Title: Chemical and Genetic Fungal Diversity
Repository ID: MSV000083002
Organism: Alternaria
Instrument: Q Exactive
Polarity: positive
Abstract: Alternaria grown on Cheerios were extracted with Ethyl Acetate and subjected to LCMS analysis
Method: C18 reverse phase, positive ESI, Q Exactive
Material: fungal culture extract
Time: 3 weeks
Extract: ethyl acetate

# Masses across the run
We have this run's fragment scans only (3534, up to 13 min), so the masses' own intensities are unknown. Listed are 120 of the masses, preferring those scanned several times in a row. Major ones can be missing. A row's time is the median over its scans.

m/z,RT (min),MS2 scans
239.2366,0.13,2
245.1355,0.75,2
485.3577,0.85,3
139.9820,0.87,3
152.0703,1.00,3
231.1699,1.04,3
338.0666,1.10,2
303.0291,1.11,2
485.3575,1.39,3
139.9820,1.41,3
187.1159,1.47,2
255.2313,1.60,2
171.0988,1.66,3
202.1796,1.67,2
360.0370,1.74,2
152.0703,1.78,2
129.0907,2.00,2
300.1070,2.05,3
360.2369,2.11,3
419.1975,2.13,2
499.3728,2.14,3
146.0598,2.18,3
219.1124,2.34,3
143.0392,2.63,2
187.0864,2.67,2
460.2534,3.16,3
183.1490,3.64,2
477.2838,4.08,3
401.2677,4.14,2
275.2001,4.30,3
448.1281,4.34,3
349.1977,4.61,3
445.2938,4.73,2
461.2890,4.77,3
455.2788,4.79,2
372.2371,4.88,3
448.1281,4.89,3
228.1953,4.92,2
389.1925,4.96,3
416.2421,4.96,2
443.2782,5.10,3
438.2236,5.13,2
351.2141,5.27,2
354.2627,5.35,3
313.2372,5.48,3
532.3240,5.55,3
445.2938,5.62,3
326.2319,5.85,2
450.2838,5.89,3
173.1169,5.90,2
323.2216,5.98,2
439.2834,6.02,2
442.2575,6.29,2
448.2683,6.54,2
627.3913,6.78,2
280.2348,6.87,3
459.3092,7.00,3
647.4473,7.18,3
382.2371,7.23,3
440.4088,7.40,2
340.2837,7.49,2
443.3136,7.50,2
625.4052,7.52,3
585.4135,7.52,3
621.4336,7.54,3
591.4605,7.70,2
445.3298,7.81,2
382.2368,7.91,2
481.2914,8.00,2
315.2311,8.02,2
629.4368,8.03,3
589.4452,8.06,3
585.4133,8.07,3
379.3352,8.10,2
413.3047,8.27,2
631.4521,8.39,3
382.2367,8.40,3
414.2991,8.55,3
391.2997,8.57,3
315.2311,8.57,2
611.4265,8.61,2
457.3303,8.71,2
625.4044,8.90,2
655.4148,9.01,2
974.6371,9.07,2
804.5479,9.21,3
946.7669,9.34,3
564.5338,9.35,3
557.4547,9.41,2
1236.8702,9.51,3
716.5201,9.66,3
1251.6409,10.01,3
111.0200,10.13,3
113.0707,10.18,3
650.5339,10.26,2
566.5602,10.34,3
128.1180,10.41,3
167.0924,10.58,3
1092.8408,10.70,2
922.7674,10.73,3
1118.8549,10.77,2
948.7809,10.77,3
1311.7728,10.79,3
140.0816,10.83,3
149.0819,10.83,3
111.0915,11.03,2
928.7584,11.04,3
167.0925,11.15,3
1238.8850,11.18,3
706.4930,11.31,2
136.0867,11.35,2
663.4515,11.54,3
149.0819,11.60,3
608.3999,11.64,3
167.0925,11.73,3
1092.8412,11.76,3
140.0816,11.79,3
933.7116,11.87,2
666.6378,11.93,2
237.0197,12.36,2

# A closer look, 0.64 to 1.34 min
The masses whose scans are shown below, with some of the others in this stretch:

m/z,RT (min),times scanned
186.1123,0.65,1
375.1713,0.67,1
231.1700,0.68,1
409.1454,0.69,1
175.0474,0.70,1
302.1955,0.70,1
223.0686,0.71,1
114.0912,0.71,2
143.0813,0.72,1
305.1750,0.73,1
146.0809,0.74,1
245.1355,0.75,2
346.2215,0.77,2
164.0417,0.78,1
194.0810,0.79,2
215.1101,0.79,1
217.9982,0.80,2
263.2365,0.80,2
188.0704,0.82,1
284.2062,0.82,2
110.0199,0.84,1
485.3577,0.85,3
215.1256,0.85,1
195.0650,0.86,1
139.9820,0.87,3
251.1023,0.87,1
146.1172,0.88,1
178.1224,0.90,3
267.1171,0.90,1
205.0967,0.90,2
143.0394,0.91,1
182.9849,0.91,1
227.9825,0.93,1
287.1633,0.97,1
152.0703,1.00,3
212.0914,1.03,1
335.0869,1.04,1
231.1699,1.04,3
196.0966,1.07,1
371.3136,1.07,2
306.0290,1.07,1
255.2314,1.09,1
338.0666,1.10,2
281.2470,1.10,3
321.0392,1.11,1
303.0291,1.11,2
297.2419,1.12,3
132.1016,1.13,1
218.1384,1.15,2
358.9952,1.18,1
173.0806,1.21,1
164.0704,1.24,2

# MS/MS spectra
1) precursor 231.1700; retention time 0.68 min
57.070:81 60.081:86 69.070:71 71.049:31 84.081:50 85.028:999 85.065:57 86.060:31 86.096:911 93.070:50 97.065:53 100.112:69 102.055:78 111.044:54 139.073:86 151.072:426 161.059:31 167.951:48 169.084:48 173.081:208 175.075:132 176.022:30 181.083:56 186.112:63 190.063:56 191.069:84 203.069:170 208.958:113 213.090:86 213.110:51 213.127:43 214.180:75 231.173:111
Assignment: Composition C11H23N2O3+; not identified further. (p = 0.92).
Assigned peaks:
  57.070: C4H9+ (loss of C7H14N2O3)
  60.081: C3H10N+ (loss of C8H13NO3)
  69.070: C5H9+ (loss of C6H14N2O3)
  84.081: C5H10N+ (loss of C6H13NO3)
  85.028: C4H5O2+ (loss of C7H18N2O)
  85.065: C5H9O+ (loss of C6H14N2O2)
  86.096: C5H12N+ (loss of C6H11NO3)
  93.070: C7H9+
  97.065: C6H9O+ (loss of C5H14N2O2)
  100.112: C6H14N+ (loss of C5H9NO3)
  102.055: C4H8NO2+ (loss of C7H15NO)
  111.044: C6H7O2+
  186.112: C9H16NO3+ (loss of C2H7N)
  231.173: C11H23N2O3+ (precursor)

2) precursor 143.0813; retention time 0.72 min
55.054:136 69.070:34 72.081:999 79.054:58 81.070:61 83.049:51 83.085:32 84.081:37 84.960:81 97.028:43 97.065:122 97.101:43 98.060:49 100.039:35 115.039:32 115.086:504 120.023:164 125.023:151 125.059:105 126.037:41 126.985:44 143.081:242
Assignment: Likely formula C6H10N2O2 ([M+H]+, ion C6H11N2O2+). (p = 0.98).
Assigned peaks:
  55.054: C4H7+ (loss of C2H4N2O2)
  72.081: C4H10N+ (loss of C2HNO2)
  83.049: C5H7O+ (loss of CH4N2O)
  97.028: C5H5O2+ (loss of CH6N2)
  98.060: C5H8NO+ (loss of CH3NO)
  115.086: C5H11N2O+ (loss of CO)
  143.081: C6H11N2O2+ (precursor)
Chance of each structure for C6H10N2O2 [M+H]+:
  AC1LGXVR, CC(C)C1NC(=O)NC1=O 24%
  not listed 76%

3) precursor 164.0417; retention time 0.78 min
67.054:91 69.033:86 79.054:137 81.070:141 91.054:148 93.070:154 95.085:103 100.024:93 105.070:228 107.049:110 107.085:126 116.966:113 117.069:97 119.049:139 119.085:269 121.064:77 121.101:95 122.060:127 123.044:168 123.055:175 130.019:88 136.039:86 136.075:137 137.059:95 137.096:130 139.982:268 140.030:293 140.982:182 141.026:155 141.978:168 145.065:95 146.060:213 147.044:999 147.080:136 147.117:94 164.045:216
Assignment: Low-mass fragments fit 91.054 C7H7+, 69.033 C4H5O+.

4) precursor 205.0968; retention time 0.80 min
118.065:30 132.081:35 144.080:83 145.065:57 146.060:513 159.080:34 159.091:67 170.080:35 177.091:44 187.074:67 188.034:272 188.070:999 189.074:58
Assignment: [M+H]+ of C11H12N2O2, probably Tryptophan, NC(Cc1c[nH]c2ccccc12)C(=O)O. (p = 0.86).
Assigned peaks:
  144.080: C10H10N+ (loss of CH3NO2)
  145.065: C10H9O+ (loss of CH4N2O)
  146.060: C9H8NO+ (loss of C2H5NO)
  159.091: C10H11N2+ tryptophan immonium
  188.070: C11H10NO2+ (loss of NH3)
Chance of each structure for C11H12N2O2 [M+H]+:
  Tryptophan, NC(Cc1c[nH]c2ccccc12)C(=O)O 86%
  not listed 14%

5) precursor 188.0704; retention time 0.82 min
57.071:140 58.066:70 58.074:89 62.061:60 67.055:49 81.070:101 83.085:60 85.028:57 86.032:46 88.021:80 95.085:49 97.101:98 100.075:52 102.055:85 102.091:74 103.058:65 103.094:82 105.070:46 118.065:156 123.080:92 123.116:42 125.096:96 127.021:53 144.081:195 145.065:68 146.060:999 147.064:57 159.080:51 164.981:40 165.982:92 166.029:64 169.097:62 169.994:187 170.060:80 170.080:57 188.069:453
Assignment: Appears at about the same time as scan 4, and the two masses fit one molecule, C11H12N2O2, as [M+H]+ there and [M+H-NH3]+ here. The ion is then C11H10NO2+.
Assigned peaks:
  67.055: C5H7+ (loss of C6H3NO2)
  85.028: C4H5O2+ (loss of C7H5N)
  105.070: C8H9+ (loss of C3HNO2)
  118.065: C8H8N+ (loss of C3H2O2)
  144.081: C10H10N+ (loss of CO2)
  145.065: C10H9O+ (loss of HNCO)
  146.060: C9H8NO+ (loss of C2H2O)
  170.060: C11H8NO+ (loss of H2O)
  188.069: C11H10NO2+ (precursor)

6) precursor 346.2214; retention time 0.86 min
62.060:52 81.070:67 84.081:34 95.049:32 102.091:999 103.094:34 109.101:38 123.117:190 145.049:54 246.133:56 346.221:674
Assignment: Likely formula C17H31NO6 ([M+H]+, ion C17H32NO6+). (p = 0.98).
Assigned peaks:
  62.060: C2H8NO+
  81.070: C6H9+
  102.091: C5H12NO+
  123.117: C9H15+
  145.049: C6H9O4+
  246.133: C11H20NO5+ (loss of C6H12O)
  346.221: C17H32NO6+ (precursor)
Chance of each structure for C17H31NO6 [M+H]+:
  CC1(C)CC(OC(=O)CCC(=O)OCCO)CC(C)(C)N1CCO (in silico) 16%
  CC1(C)CC(OCCOC(=O)CCC(=O)O)CC(C)(C)N1CCO (in silico) 5%
  not listed 79%

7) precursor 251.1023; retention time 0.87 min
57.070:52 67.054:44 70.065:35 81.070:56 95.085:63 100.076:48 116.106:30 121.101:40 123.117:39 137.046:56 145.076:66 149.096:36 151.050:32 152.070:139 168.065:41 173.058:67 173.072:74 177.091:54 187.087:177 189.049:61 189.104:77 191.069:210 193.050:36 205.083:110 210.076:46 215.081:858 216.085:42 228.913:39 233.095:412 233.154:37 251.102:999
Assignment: Likely formula C12H14N2O4 ([M+H]+, ion C12H15N2O4+). (p = 0.84).
Assigned peaks:
  57.070: C4H9+ (loss of C8H6N2O4)
  67.054: C5H7+ (loss of C7H8N2O4)
  70.065: C4H8N+ (loss of C8H7NO4)
  81.070: C6H9+ (loss of C6H6N2O4)
  95.085: C7H11+ (loss of C5H4N2O4)
  100.076: C5H10NO+ (loss of C7H5NO3)
  123.117: C9H15+ (loss of C3N2O4)
  145.076: C9H9N2+ (loss of C3H6O4)
  149.096: C10H13O+ (loss of C2H2N2O3)
  152.070: C8H10NO2+ (loss of C4H5NO2)
  168.065: C8H10NO3+ (loss of C4H5NO)
  177.091: C11H13O2+ (loss of CH2N2O2)
  187.087: C11H11N2O+ (loss of CH2O2 + H2O)
  191.069: C11H11O3+ (loss of CH4N2O)
  193.050: C10H9O4+ (loss of C2H6N2)
  210.076: C10H12NO4+ (loss of C2H3N)
  215.081: C12H11N2O2+ (loss of 2 H2O)
  251.102: C12H15N2O4+ (precursor)

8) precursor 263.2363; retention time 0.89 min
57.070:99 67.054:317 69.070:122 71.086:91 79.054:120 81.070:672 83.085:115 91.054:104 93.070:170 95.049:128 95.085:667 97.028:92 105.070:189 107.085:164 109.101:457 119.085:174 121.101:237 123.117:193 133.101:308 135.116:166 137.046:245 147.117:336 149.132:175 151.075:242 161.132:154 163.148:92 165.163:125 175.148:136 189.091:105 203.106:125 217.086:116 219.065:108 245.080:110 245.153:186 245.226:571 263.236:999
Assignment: Composition C18H31O+; not identified further. (p = 1.00). Class: Fatty Acyls.
Assigned peaks:
  57.070: C4H9+
  67.054: C5H7+ (loss of C13H24O)
  69.070: C5H9+ (loss of C13H22O)
  71.086: C5H11+ (loss of C13H20O)
  79.054: C6H7+ (loss of C12H24O)
  81.070: C6H9+ (loss of C12H22O)
  83.085: C6H11+ (loss of C12H20O)
  91.054: C7H7+ (loss of C11H24O)
  93.070: C7H9+ (loss of C11H22O)
  95.049: C6H7O+ (loss of C12H24)
  95.085: C7H11+ (loss of C11H20O)
  105.070: C8H9+ (loss of C10H22O)
  107.085: C8H11+ (loss of C10H20O)
  109.101: C8H13+ (loss of C10H18O)
  119.085: C9H11+ (loss of C9H20O)
  123.117: C9H15+ (loss of C9H16O)
  133.101: C10H13+ (loss of C8H18O)
  135.116: C10H15+ (loss of C8H16O)
  147.117: C11H15+ (loss of C7H16O)
  149.132: C11H17+ (loss of C7H14O)
  161.132: C12H17+ (loss of C6H14O)
  163.148: C12H19+ (loss of C6H12O)
  165.163: C12H21+ (loss of C6H10O)
  175.148: C13H19+ (loss of C5H12O)
  245.226: C18H29+ (loss of H2O)
  263.236: C18H31O+ (precursor)

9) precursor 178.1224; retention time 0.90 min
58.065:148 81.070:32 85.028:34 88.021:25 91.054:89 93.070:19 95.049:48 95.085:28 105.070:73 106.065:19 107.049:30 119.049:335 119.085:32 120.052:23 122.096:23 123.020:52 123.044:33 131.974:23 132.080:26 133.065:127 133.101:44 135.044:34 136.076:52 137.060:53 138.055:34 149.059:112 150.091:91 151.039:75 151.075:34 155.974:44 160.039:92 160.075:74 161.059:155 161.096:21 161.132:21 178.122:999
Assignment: Composition C11H16NO+; not identified further. (p = 0.96).
Assigned peaks:
  58.065: C3H8N+ (loss of C8H8O)
  81.070: C6H9+ (loss of C5H7NO)
  91.054: C7H7+ (loss of C4H9NO)
  93.070: C7H9+ (loss of C4H7NO)
  95.049: C6H7O+ (loss of C5H9N)
  95.085: C7H11+ (loss of C4H5NO)
  105.070: C8H9+ (loss of C3H7NO)
  106.065: C7H8N+ (loss of C4H8O)
  107.049: C7H7O+ (loss of C4H9N)
  119.049: C8H7O+ (loss of C3H9N)
  119.085: C9H11+ (loss of C2H5NO)
  122.096: C8H12N+ (loss of C3H4O)
  132.080: C9H10N+ (loss of C2H6O)
  133.065: C9H9O+ (loss of C2H7N)
  133.101: C10H13+ (loss of CH3NO)
  136.076: C8H10NO+ (loss of C3H6)
  150.091: C9H12NO+ (loss of C2H4)
  161.096: C11H13O+ (loss of NH3)
  178.122: C11H16NO+ (precursor)
Chance of each structure for C11H16NO [M]+:
  (2-formylphenyl)methyl-trimethylazanium, C[N+](C)(C)Cc1ccccc1C=O 25%
  trimethyl(phenacyl)azanium, C[N+](C)(C)CC(=O)c1ccccc1 4%
  (3-formylphenyl)methyl-trimethylazanium, C[N+](C)(C)Cc1cccc(C=O)c1 3%
  not listed 68%

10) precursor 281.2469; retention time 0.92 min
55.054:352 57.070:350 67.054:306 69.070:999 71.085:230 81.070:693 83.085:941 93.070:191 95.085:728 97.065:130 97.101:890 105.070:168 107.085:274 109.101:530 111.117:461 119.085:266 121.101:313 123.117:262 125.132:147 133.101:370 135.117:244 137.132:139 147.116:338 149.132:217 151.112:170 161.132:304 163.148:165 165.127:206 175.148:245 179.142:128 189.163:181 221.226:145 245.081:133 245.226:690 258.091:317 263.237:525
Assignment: Composition C18H33O2+; not identified further. (p = 1.00).
Assigned peaks:
  55.054: C4H7+
  57.070: C4H9+
  67.054: C5H7+
  69.070: C5H9+
  71.085: C5H11+
  81.070: C6H9+
  83.085: C6H11+ (loss of C12H22O2)
  93.070: C7H9+ (loss of C11H24O2)
  95.085: C7H11+ (loss of C11H22O2)
  97.065: C6H9O+ (loss of C12H24O)
  97.101: C7H13+ (loss of C11H20O2)
  105.070: C8H9+
  107.085: C8H11+ (loss of C10H22O2)
  109.101: C8H13+ (loss of C10H20O2)
  111.117: C8H15+ (loss of C10H18O2)
  119.085: C9H11+
  123.117: C9H15+ (loss of C9H18O2)
  125.132: C9H17+ (loss of C9H16O2)
  133.101: C10H13+
  135.117: C10H15+ (loss of C8H18O2)
  137.132: C10H17+ (loss of C8H16O2)
  147.116: C11H15+
  149.132: C11H17+ (loss of C7H16O2)
  151.112: C10H15O+ (loss of C8H18O)
  163.148: C12H19+ (loss of C6H14O2)
  165.127: C11H17O+ (loss of C7H16O)
  179.142: C12H19O+ (loss of C6H14O)
  221.226: C16H29+ (loss of C2H4O2)
  245.226: C18H29+ (loss of 2 H2O)
  263.237: C18H31O+ (loss of H2O)

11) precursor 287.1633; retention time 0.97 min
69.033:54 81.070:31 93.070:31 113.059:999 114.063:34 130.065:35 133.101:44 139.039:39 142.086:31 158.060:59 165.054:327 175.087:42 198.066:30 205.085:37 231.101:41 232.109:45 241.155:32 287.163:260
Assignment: Composition C18H23O3+; not identified further. (p = 0.94).
Assigned peaks:
  69.033: C4H5O+
  113.059: C6H9O2+ (loss of C12H14O)
  133.101: C10H13+ (loss of C8H10O3)
  165.054: C9H9O3+ (loss of C9H14)
  231.101: C14H15O3+ (loss of C4H8)
  287.163: C18H23O3+ (precursor)

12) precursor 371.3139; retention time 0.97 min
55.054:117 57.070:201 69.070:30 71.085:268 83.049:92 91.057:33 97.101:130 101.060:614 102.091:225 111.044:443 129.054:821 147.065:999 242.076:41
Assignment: [M+H]+ of C22H42O4, probably Di(2-ethylhexyl) adipate, CCCCC(CC)COC(=O)CCCCC(=O)OCC(CC)CCCC. (p = 0.88).
Assigned peaks:
  55.054: C4H7+
  57.070: C4H9+
  71.085: C5H11+
  83.049: C5H7O+
  97.101: C7H13+
  101.060: C5H9O2+
  111.044: C6H7O2+
  129.054: C6H9O3+
  147.065: C6H11O4+
Chance of each structure for C22H42O4 [M+H]+:
  Di(2-ethylhexyl) adipate, CCCCC(CC)COC(=O)CCCCC(=O)OCC(CC)CCCC 88%
  not listed 12%

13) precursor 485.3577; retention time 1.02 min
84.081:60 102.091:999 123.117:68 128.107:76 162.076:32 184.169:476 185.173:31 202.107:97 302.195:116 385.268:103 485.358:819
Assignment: Likely formula C26H48N2O6 ([M+H]+, ion C26H49N2O6+). (p = 0.98). Class: Piperidines.
Assigned peaks:
  84.081: C5H10N+
  102.091: C5H12NO+
  123.117: C9H15+
  128.107: C7H14NO+
  184.169: C11H22NO+
  202.107: C9H16NO4+
  302.195: C15H28NO5+ (loss of C11H21NO)
  385.268: C20H37N2O5+ (loss of C6H12O)
  485.358: C26H49N2O6+ (precursor)
Chance of each structure for C26H48N2O6 [M+H]+:
  CC1(C)CC(OC(=O)CCC(=O)OC2CC(C)(C)N(CCO)C(C)(C)C2)CC(C)(C)N1CCO 49%
  CCON1C(C)(C)CC(OC(=O)CCC(=O)OC2CC(C)(C)N(OCC)C(C)(C)C2)CC1(C)C 5%
  not listed 46%

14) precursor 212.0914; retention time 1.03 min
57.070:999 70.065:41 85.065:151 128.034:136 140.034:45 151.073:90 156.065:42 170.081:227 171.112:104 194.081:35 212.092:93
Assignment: Composition C10H14NO4+; not identified further. (p = 1.00).
Assigned peaks:
  57.070: C4H9+ (loss of C6H5NO4)
  70.065: C4H8N+ (loss of C6H6O4)
  85.065: C5H9O+ (loss of C5H5NO3)
  128.034: C5H6NO3+ (loss of C5H8O)
  140.034: C6H6NO3+ (loss of C4H8O)
  156.065: C7H10NO3+ (loss of C3H4O)
  170.081: C8H12NO3+ (loss of C2H2O)
  212.092: C10H14NO4+ (precursor)

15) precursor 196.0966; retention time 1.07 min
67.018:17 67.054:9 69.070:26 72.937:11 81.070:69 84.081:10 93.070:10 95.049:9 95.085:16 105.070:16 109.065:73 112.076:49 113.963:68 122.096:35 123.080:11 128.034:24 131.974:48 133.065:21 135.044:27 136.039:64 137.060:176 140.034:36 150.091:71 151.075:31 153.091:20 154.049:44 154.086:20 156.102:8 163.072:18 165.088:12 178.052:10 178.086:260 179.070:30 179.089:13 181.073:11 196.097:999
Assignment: Composition C10H14NO3+; not identified further. (p = 0.99).
Assigned peaks:
  67.018: C4H3O+ (loss of C6H11NO2)
  69.070: C5H9+ (loss of C5H5NO3)
  81.070: C6H9+ (loss of C4H5NO3)
  84.081: C5H10N+ (loss of C5H4O3)
  95.085: C7H11+ (loss of C3H3NO3)
  105.070: C8H9+ (loss of C2H5NO3)
  109.065: C7H9O+ (loss of C3H5NO2)
  112.076: C6H10NO+ (loss of C4H4O2)
  122.096: C8H12N+ (loss of C2H2O3)
  123.080: C8H11O+ (loss of C2H3NO2)
  128.034: C5H6NO3+ (loss of C5H8)
  133.065: C9H9O+ (loss of CH5NO2)
  135.044: C8H7O2+ (loss of C2H7NO)
  136.039: C7H6NO2+ (loss of C3H8O)
  137.060: C8H9O2+ (loss of C2H5NO)
  140.034: C6H6NO3+ (loss of C4H8)
  150.091: C9H12NO+ (loss of CH2O2)
  151.075: C9H11O2+ (loss of CH3NO)
  153.091: C9H13O2+ (loss of HNCO)
  154.049: C7H8NO3+ (loss of C3H6)
  154.086: C8H12NO2+ (loss of C2H2O)
  178.086: C10H12NO2+ (loss of H2O)
  179.070: C10H11O3+ (loss of NH3)
  196.097: C10H14NO3+ (precursor)

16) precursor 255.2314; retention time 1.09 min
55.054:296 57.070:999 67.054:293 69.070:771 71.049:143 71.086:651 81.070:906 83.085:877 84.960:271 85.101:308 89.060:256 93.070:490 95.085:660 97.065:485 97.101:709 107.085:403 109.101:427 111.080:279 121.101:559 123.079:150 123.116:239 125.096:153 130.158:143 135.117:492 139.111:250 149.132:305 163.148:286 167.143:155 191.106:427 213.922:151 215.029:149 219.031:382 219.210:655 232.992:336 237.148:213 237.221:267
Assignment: Level 4: C16H31O2+.
Assigned peaks:
  55.054: C4H7+
  57.070: C4H9+ (loss of C12H22O2)
  67.054: C5H7+ (loss of C11H24O2)
  69.070: C5H9+ (loss of C11H22O2)
  71.049: C4H7O+ (loss of C12H24O)
  71.086: C5H11+ (loss of C11H20O2)
  81.070: C6H9+ (loss of C10H22O2)
  83.085: C6H11+ (loss of C10H20O2)
  85.101: C6H13+ (loss of C10H18O2)
  93.070: C7H9+
  95.085: C7H11+ (loss of C9H20O2)
  97.065: C6H9O+ (loss of C10H22O)
  97.101: C7H13+ (loss of C9H18O2)
  107.085: C8H11+
  109.101: C8H13+ (loss of C8H18O2)
  111.080: C7H11O+ (loss of C9H20O)
  123.079: C8H11O+
  123.116: C9H15+ (loss of C7H16O2)
  125.096: C8H13O+ (loss of C8H18O)
  135.117: C10H15+
  139.111: C9H15O+ (loss of C7H16O)
  167.143: C11H19O+ (loss of C5H12O)
  219.210: C16H27+ (loss of 2 H2O)
  237.221: C16H29O+ (loss of H2O)

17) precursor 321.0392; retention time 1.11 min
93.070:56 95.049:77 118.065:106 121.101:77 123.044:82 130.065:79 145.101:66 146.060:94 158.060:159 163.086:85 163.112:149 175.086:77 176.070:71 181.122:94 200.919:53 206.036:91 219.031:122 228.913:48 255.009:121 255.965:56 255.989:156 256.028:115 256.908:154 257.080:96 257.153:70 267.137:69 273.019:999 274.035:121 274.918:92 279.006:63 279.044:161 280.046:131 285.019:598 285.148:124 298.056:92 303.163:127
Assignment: [M+H]+ of C12H14Cl2N2O4; a weak lead is NC(=O)c1ccc(C(O)C(CO)NC(=O)C(Cl)Cl)cc1 or something close to it. (p = 0.51).
Assigned peaks:
  93.070: C7H9+
  95.049: C6H7O+
  118.065: C8H8N+
  123.044: C7H7O2+ (loss of C5H8Cl2N2O2)
  130.065: C9H8N+ (loss of C3H7Cl2NO4)
  145.101: C11H13+ (loss of CH2Cl2N2O4)
  146.060: C9H8NO+ (loss of C3H7Cl2NO3)
  158.060: C10H8NO+
  163.086: C9H11N2O+ (loss of C3H4Cl2O3)
  163.112: C11H15O+ (loss of CCl2N2O3)
  175.086: C10H11N2O+ (loss of C2H4Cl2O3)
  176.070: C10H10NO2+ (loss of C2H5Cl2NO2)
  206.036: C11H9ClNO+
  219.031: C11H8ClN2O+
  255.009: C11H9Cl2N2O+
  273.019: C11H11Cl2N2O2+ (loss of CH4O2)
  285.019: C12H11Cl2N2O2+ (loss of 2 H2O)
Chance of each structure for C12H14Cl2N2O4 [M+H]+:
  NC(=O)c1ccc(C(O)C(CO)NC(=O)C(Cl)Cl)cc1 33%
  O=CNc1ccc(C(O)C(CO)NC(=O)C(Cl)Cl)cc1 (in silico) 3%
  not listed 64%

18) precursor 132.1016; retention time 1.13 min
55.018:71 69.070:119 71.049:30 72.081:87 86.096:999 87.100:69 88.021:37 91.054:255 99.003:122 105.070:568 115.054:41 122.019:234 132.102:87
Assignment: Likely formula C6H13NO2 ([M+H]+, ion C6H14NO2+).

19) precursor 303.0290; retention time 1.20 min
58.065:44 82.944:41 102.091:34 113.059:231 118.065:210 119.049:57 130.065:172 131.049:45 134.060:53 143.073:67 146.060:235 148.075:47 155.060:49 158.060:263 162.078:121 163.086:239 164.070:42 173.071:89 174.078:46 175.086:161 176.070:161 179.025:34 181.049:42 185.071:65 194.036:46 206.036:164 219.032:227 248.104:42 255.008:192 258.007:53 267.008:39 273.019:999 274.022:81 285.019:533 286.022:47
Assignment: Appears at about the same time as scan 17, and the two masses fit one molecule, C12H14Cl2N2O4, as [M+H]+ there and [M+H-H2O]+ here. So this ion is probably C12H13Cl2N2O3+.
Assigned peaks:
  58.065: C3H8N+
  82.944: CHCl2+
  113.059: C6H9O2+ (loss of C6H4Cl2N2O)
  118.065: C8H8N+ (loss of C4H5Cl2NO3)
  119.049: C8H7O+ (loss of C4H6Cl2N2O2)
  130.065: C9H8N+ (loss of C3H5Cl2NO3)
  131.049: C9H7O+ (loss of C3H6Cl2N2O2)
  134.060: C8H8NO+ (loss of C4H5Cl2NO2)
  146.060: C9H8NO+ (loss of C3H5Cl2NO2)
  148.075: C9H10NO+ (loss of C3H3Cl2NO2)
  155.060: C10H7N2+
  158.060: C10H8NO+ (loss of C2H5Cl2NO2)
  162.078: C9H10N2O+•
  163.086: C9H11N2O+ (loss of C3H2Cl2O2)
  164.070: C9H10NO2+ (loss of C3H3Cl2NO)
  173.071: C10H9N2O+ (loss of C2H4Cl2O2)
  175.086: C10H11N2O+ (loss of C2H2Cl2O2)
  176.070: C10H10NO2+ (loss of C2H3Cl2NO)
  185.071: C11H9N2O+
  194.036: C10H9ClNO+ (loss of C2H4ClNO2)
  206.036: C11H9ClNO+ (loss of CH4ClNO2)
  219.032: C11H8ClN2O+
  255.008: C11H9Cl2N2O+ (loss of CH4O2)
  273.019: C11H11Cl2N2O2+ (loss of CH2O)
  285.019: C12H11Cl2N2O2+ (loss of H2O)

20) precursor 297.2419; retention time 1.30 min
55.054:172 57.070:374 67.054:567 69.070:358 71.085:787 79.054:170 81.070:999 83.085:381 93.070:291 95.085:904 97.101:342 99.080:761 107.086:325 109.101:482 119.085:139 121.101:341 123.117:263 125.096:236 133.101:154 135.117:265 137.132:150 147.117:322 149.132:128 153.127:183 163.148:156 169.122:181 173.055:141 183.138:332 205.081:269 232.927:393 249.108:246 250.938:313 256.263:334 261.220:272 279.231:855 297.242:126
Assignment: Composition C18H33O3+; not identified further. (p = 1.00).
Assigned peaks:
  55.054: C4H7+
  57.070: C4H9+
  67.054: C5H7+
  69.070: C5H9+
  71.085: C5H11+
  79.054: C6H7+
  81.070: C6H9+
  83.085: C6H11+
  93.070: C7H9+
  95.085: C7H11+
  97.101: C7H13+
  99.080: C6H11O+ (loss of C12H22O2)
  107.086: C8H11+ (loss of C10H22O3)
  109.101: C8H13+ (loss of C10H20O3)
  119.085: C9H11+
  123.117: C9H15+ (loss of C9H18O3)
  125.096: C8H13O+ (loss of C10H20O2)
  133.101: C10H13+
  135.117: C10H15+ (loss of C8H18O3)
  137.132: C10H17+ (loss of C8H16O3)
  147.117: C11H15+
  149.132: C11H17+ (loss of C7H16O3)
  153.127: C10H17O+ (loss of C8H16O2)
  163.148: C12H19+ (loss of C6H14O3)
  169.122: C10H17O2+ (loss of C8H16O)
  183.138: C11H19O2+ (loss of C7H14O)
  261.220: C18H29O+ (loss of 2 H2O)
  279.231: C18H31O2+ (loss of H2O)
  297.242: C18H33O3+ (precursor)

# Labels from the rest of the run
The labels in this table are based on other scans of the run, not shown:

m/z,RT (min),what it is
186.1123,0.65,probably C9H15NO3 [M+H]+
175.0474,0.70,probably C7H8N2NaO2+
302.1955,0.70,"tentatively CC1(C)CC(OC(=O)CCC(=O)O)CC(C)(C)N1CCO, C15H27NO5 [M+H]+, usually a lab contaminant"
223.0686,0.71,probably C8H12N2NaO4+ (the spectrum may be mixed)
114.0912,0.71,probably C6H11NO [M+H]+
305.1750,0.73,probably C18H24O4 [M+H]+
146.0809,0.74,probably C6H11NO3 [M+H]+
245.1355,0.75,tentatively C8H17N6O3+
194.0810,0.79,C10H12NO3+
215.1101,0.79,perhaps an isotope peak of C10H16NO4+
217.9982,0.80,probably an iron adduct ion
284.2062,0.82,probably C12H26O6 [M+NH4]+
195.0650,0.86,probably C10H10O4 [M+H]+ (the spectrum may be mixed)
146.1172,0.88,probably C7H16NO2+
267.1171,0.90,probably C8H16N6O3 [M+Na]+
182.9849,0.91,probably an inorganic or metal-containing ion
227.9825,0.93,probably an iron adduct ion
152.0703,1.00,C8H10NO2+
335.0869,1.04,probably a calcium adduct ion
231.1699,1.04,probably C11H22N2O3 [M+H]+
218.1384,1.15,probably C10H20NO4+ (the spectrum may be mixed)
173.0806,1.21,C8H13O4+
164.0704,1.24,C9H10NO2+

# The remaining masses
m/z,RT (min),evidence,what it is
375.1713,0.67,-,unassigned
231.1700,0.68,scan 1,C11H23N2O3+
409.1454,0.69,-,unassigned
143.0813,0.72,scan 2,probably C6H10N2O2 [M+H]+
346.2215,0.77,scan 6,probably C17H31NO6 [M+H]+
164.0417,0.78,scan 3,unassigned
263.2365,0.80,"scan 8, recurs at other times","C18H31O+ (perhaps background, or a peak's tail)"
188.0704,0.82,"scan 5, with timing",probably [M+H-NH3]+ of the molecule that gives 205.0967 (likely Tryptophan)
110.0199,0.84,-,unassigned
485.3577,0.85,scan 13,probably C26H48N2O6 [M+H]+
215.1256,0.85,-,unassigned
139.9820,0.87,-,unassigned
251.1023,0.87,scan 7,probably C12H14N2O4 [M+H]+
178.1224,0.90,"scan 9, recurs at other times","C11H16NO+ (perhaps background, or a peak's tail)"
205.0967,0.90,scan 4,"likely Tryptophan, C11H12N2O2 [M+H]+"
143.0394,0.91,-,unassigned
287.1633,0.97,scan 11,C18H23O3+
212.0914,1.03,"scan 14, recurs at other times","C10H14NO4+ (perhaps background, or a peak's tail)"
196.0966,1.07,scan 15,C10H14NO3+
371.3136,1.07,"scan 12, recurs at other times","likely Di(2-ethylhexyl) adipate, C22H42O4 [M+H]+, usually a lab contaminant (perhaps background, or a peak's tail)"
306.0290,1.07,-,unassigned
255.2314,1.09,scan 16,C16H31O2+
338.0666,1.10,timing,probably [M+NH4]+ of the molecule that gives 321.0392 (tentatively NC(=O)c1ccc(C(O)C(CO)NC(=O)C(Cl)Cl)cc1 or an isomer)
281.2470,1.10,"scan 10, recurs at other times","C18H33O2+ (perhaps background, or a peak's tail)"
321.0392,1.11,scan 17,"tentatively NC(=O)c1ccc(C(O)C(CO)NC(=O)C(Cl)Cl)cc1 or an isomer, C12H14Cl2N2O4 [M+H]+"
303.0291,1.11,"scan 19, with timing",probably [M+H-H2O]+ of the molecule that gives 321.0392 (tentatively NC(=O)c1ccc(C(O)C(CO)NC(=O)C(Cl)Cl)cc1 or an isomer)
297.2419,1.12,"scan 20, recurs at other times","C18H33O3+ (perhaps background, or a peak's tail)"
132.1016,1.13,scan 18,probably C6H13NO2 [M+H]+
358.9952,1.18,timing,probably [M+K]+ of the molecule that gives 321.0392 (tentatively NC(=O)c1ccc(C(O)C(CO)NC(=O)C(Cl)Cl)cc1 or an isomer)

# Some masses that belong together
- At 0.90 min, 2 masses probably come from one molecule, likely Tryptophan (C11H12N2O2): 205.0967 [M+H]+ and 188.0704 [M+H-NH3]+.
- At 1.11 min, 4 masses probably come from one molecule, tentatively NC(=O)c1ccc(C(O)C(CO)NC(=O)C(Cl)Cl)cc1 or an isomer (C12H14Cl2N2O4): 321.0392 [M+H]+, 338.0666 [M+NH4]+, 358.9952 [M+K]+ and 303.0291 [M+H-H2O]+.